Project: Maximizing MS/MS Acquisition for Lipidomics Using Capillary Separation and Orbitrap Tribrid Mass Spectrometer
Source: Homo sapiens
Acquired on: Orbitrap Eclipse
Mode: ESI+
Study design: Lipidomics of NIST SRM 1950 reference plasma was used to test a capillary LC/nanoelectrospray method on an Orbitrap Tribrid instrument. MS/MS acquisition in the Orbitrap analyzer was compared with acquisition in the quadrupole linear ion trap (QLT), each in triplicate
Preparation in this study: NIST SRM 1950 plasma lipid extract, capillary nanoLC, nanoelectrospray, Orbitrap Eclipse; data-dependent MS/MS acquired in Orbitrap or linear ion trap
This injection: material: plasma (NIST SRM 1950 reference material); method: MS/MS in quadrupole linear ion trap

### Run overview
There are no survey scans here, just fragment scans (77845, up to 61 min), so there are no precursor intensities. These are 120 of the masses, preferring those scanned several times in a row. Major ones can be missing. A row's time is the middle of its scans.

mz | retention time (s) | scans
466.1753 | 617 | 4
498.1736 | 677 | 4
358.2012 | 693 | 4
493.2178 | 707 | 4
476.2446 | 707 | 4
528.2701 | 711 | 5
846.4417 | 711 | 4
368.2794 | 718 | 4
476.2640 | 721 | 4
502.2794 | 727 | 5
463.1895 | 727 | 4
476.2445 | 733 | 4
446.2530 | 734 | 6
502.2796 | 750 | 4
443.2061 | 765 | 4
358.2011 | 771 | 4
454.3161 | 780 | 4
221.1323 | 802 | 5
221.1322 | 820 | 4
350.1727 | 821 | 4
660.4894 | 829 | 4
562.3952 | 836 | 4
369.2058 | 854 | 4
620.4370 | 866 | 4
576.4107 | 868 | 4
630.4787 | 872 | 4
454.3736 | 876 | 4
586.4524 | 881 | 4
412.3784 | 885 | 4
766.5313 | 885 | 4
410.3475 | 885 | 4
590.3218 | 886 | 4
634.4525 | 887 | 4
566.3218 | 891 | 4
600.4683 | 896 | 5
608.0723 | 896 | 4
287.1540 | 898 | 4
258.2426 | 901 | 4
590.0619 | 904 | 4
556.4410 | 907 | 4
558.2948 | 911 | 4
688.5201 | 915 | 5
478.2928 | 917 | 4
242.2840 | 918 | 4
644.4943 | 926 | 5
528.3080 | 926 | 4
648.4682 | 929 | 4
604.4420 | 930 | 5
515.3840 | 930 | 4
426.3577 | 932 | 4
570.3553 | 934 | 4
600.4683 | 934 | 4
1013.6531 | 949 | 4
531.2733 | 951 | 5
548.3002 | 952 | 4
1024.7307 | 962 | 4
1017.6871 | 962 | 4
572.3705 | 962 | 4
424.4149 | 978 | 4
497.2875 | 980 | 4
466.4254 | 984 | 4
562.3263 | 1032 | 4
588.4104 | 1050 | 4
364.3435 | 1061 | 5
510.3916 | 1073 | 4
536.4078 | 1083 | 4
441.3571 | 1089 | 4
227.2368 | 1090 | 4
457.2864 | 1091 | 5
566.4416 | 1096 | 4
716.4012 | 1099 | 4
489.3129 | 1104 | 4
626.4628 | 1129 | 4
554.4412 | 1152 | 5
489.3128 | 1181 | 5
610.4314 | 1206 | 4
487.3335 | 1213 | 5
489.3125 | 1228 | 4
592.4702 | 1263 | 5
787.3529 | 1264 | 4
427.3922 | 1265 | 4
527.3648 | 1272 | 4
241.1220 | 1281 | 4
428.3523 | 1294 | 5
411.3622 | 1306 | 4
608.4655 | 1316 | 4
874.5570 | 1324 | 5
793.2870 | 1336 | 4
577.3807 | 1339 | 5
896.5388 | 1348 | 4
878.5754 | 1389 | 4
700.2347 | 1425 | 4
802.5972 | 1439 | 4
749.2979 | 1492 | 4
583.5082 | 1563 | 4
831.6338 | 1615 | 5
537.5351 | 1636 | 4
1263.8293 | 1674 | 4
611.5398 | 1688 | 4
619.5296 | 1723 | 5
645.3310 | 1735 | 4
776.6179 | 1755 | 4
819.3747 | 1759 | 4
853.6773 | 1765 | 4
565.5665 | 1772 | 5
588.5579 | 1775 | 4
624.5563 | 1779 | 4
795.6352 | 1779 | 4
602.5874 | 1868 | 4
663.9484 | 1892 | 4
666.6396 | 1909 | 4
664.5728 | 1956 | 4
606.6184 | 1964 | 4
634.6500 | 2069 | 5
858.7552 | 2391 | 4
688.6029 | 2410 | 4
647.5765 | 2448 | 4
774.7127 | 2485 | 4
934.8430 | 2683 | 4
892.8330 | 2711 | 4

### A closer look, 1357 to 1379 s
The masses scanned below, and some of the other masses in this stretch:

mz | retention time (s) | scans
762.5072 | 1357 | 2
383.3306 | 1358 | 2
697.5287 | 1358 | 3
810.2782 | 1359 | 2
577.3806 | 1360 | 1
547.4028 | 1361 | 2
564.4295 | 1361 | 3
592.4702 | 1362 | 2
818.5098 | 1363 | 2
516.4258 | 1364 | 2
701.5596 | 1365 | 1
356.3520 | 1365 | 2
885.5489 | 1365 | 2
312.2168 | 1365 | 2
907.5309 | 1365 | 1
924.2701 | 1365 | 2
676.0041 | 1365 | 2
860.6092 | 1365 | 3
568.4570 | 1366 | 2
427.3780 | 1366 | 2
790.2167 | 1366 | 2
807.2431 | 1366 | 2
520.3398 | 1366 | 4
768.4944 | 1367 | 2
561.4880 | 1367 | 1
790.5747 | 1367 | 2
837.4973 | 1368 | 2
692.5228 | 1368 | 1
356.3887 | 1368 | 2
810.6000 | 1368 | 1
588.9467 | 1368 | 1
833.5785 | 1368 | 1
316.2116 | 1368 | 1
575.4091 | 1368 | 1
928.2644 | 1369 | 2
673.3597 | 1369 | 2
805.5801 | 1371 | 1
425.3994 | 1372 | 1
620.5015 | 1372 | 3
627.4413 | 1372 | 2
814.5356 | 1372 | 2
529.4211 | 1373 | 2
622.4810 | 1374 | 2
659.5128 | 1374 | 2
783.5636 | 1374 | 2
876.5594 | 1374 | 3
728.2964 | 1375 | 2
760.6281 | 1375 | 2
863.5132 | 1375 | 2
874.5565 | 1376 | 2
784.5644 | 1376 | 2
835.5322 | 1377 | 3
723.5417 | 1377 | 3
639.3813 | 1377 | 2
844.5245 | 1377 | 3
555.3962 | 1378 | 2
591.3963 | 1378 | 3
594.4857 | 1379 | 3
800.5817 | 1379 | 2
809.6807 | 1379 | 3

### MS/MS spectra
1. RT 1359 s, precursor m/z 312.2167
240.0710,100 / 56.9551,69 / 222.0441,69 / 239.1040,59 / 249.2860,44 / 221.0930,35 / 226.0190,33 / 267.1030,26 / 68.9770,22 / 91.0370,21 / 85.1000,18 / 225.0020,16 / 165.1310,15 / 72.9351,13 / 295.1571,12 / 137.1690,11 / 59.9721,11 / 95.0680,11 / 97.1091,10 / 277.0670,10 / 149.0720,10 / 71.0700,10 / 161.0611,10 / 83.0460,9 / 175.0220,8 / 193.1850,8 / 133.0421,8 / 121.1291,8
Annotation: Tentative composition C17H30NO4+. Some main peaks are unassigned, so the spectrum may be mixed.

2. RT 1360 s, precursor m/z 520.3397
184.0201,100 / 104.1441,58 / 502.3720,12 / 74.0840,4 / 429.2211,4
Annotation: Composition C26H51NO7P+; not identified further. A better scan would help confirm this. Some main peaks are unassigned, so the spectrum may be mixed.

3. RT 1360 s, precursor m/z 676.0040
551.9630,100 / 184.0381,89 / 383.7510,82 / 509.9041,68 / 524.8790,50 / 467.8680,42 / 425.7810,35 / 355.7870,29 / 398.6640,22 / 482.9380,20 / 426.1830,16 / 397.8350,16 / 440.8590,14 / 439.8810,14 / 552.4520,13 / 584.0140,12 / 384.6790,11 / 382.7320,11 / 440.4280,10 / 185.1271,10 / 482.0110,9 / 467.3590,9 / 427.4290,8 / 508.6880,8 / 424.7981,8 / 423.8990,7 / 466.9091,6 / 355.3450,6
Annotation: Reads as inorganic or metal-containing ion. (p = 0.65)

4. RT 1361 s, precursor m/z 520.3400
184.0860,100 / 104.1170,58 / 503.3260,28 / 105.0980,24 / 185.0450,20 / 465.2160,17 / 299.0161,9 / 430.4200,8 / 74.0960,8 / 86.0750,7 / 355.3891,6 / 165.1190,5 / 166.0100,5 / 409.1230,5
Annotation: Composition C26H51NO7P+; not identified further. A better scan would help confirm this. Some main peaks are unassigned, so the spectrum may be mixed.

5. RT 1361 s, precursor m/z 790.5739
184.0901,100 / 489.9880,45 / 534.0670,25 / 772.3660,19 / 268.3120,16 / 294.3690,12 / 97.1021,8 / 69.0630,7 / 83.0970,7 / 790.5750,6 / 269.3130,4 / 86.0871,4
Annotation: Composition C46H81NO7P+; not identified further. A better scan would help confirm this.

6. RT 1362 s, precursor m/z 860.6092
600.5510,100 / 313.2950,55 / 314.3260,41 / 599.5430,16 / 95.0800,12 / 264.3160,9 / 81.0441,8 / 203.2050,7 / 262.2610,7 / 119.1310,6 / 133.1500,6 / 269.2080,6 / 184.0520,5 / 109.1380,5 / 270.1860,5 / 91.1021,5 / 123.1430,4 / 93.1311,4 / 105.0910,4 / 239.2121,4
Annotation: Composition C46H86NO13+; not identified further. A better scan would help confirm this.

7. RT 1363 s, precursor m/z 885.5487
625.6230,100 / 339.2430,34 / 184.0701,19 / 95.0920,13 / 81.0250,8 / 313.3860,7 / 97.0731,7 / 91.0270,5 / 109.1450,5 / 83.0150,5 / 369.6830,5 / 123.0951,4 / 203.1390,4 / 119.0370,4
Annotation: Composition C47H82O13P+; not identified further. A better scan would help confirm this.

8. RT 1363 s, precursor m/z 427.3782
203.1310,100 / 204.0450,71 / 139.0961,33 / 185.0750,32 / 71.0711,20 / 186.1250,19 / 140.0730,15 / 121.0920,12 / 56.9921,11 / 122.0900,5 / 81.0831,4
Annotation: Composition C26H51O4+; not identified further. A better scan would help confirm this. Some main peaks are unassigned, so the spectrum may be mixed.

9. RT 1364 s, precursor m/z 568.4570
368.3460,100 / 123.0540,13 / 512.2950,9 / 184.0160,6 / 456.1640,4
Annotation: Tentative composition C33H62NO6+. A better scan would help confirm this.

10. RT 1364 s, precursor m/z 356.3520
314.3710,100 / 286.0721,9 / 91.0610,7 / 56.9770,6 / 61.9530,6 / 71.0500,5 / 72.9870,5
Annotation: Tentative composition C22H46NO2+. Some main peaks are unassigned, so the spectrum may be mixed.

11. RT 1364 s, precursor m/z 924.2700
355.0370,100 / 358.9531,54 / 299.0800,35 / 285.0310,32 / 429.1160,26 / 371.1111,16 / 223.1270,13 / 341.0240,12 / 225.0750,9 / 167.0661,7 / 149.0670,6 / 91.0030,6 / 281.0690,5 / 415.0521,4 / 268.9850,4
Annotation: Reads as siloxane background ion. A better scan would help confirm this. (p = 0.93)

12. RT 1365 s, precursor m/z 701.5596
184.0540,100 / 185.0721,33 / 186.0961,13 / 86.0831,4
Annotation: Composition C39H78N2O6P+; not identified further. A better scan would help confirm this. Some main peaks are unassigned, so the spectrum may be mixed.

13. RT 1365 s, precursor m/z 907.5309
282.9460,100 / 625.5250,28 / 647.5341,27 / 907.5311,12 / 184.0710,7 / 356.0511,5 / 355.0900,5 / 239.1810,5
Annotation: Tentative composition C47H81NaO13P+. (p = 0.50).
Peaks: 907.5311: precursor | 355.0900: C14H21NaO7P+ | 282.9460: C4H5NaO11P+

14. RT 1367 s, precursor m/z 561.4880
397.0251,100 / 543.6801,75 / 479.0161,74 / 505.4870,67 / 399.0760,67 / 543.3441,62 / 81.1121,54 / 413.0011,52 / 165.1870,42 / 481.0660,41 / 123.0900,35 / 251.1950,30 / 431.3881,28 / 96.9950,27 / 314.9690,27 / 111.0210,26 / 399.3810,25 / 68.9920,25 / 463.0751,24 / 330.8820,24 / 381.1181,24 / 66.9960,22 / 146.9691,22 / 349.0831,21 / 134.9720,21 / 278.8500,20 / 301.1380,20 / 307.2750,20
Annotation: Tentative composition C36H65O4+. Some main peaks are unassigned, so the spectrum may be mixed.

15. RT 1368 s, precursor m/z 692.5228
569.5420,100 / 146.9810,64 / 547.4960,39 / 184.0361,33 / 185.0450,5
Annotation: Tentative composition C37H75NO8P+. (p = 0.79).
Peaks: 547.4960: C35H65NO3+• | 184.0361: C4H11NO5P+

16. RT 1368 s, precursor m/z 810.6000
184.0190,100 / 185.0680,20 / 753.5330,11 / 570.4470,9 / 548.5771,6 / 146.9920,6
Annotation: Tentative composition C46H85NO8P+. Some main peaks are unassigned, so the spectrum may be mixed.

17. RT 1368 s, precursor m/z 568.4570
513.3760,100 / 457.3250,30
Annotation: Tentative composition C33H62NO6+. A better scan would help confirm this. Some main peaks are unassigned, so the spectrum may be mixed.

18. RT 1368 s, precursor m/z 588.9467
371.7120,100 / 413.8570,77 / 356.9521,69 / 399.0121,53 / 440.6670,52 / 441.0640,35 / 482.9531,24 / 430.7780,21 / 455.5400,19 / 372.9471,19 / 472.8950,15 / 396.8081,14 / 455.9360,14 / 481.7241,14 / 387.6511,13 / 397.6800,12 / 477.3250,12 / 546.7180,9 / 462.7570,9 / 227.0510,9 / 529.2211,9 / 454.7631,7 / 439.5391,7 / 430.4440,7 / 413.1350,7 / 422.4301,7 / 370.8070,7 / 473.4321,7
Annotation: Reads as inorganic or metal-containing ion. (p = 0.65)

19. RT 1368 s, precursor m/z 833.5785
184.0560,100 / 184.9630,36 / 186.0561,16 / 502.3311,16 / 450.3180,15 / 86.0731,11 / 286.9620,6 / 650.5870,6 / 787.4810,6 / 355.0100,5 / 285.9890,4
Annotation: Tentative composition C47H82N2O8P+. Another ion of the same compound would help confirm this.

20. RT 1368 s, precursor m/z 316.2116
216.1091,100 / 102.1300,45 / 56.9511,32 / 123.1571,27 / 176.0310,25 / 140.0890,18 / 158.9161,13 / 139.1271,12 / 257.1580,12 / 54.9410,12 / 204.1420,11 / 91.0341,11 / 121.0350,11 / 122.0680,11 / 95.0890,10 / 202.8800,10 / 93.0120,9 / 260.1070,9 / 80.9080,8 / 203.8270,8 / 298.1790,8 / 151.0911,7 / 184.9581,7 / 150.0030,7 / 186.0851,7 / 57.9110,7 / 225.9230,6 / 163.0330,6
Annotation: Tentative composition C16H30NO5+. A better scan would help confirm this. Some main peaks are unassigned, so the spectrum may be mixed.

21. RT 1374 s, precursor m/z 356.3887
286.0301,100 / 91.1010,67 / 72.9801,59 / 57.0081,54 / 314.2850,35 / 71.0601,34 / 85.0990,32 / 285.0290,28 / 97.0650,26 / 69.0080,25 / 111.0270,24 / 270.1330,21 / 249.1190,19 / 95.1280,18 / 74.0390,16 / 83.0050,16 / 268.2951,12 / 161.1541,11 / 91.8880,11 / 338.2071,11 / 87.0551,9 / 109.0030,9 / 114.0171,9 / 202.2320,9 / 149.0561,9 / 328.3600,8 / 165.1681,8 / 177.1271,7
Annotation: Formula: undetermined. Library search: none.

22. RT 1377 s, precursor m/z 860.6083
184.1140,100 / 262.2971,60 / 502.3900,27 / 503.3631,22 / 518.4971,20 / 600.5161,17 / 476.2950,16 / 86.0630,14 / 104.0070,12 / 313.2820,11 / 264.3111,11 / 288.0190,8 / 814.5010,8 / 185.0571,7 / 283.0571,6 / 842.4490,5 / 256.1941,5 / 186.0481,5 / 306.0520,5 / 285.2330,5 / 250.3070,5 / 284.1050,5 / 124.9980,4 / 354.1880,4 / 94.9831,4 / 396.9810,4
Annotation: Tentative composition C46H86NO13+. A better scan would help confirm this. Some main peaks are unassigned, so the spectrum may be mixed.

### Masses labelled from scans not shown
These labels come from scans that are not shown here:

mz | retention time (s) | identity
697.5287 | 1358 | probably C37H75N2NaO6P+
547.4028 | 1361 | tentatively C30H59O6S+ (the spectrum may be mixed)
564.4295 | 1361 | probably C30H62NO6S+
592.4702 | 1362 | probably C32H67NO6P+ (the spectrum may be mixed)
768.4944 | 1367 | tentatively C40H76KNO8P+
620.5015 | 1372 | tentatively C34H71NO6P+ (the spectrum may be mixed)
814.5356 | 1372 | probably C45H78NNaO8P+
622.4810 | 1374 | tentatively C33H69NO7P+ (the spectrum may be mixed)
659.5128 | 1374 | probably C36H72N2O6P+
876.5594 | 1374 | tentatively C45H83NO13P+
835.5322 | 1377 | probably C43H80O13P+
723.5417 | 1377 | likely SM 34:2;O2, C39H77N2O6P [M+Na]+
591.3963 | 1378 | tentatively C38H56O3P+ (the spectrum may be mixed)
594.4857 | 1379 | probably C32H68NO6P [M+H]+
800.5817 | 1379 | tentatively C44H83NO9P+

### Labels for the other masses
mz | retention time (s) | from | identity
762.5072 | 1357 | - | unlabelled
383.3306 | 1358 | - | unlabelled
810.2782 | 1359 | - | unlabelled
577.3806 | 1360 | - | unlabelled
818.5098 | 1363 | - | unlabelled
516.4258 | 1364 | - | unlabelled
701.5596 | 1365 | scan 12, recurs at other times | probably C39H78N2O6P+ (the spectrum may be mixed) (perhaps background, or a peak's tail)
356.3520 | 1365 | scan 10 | tentatively C22H46NO2+ (the spectrum may be mixed)
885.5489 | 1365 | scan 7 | probably C47H82O13P+
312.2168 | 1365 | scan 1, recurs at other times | tentatively C17H30NO4+ (the spectrum may be mixed) (perhaps background, or a peak's tail)
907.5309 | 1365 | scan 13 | tentatively C47H81NaO13P+
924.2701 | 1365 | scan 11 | probably a siloxane background ion
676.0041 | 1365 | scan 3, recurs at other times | probably an inorganic or metal-containing ion (perhaps background, or a peak's tail)
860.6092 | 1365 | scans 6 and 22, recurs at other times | probably C46H86NO13+ (perhaps background, or a peak's tail)
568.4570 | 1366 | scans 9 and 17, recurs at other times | tentatively C33H62NO6+ (perhaps background, or a peak's tail)
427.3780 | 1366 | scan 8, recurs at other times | probably C26H51O4+ (the spectrum may be mixed) (perhaps background, or a peak's tail)
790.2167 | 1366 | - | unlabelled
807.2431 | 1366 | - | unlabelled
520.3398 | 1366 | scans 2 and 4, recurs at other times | probably C26H51NO7P+ (the spectrum may be mixed) (perhaps background, or a peak's tail)
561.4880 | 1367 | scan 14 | tentatively C36H65O4+ (the spectrum may be mixed)
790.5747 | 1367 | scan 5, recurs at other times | probably C46H81NO7P+ (perhaps background, or a peak's tail)
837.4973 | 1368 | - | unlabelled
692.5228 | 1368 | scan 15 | tentatively C37H75NO8P+
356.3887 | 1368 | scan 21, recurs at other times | unlabelled (perhaps background, or a peak's tail)
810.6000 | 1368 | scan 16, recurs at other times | tentatively C46H85NO8P+ (the spectrum may be mixed) (perhaps background, or a peak's tail)
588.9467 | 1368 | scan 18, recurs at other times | probably an inorganic or metal-containing ion (perhaps background, or a peak's tail)
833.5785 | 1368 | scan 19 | tentatively C47H82N2O8P+
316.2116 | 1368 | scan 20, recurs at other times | tentatively C16H30NO5+ (the spectrum may be mixed) (perhaps background, or a peak's tail)
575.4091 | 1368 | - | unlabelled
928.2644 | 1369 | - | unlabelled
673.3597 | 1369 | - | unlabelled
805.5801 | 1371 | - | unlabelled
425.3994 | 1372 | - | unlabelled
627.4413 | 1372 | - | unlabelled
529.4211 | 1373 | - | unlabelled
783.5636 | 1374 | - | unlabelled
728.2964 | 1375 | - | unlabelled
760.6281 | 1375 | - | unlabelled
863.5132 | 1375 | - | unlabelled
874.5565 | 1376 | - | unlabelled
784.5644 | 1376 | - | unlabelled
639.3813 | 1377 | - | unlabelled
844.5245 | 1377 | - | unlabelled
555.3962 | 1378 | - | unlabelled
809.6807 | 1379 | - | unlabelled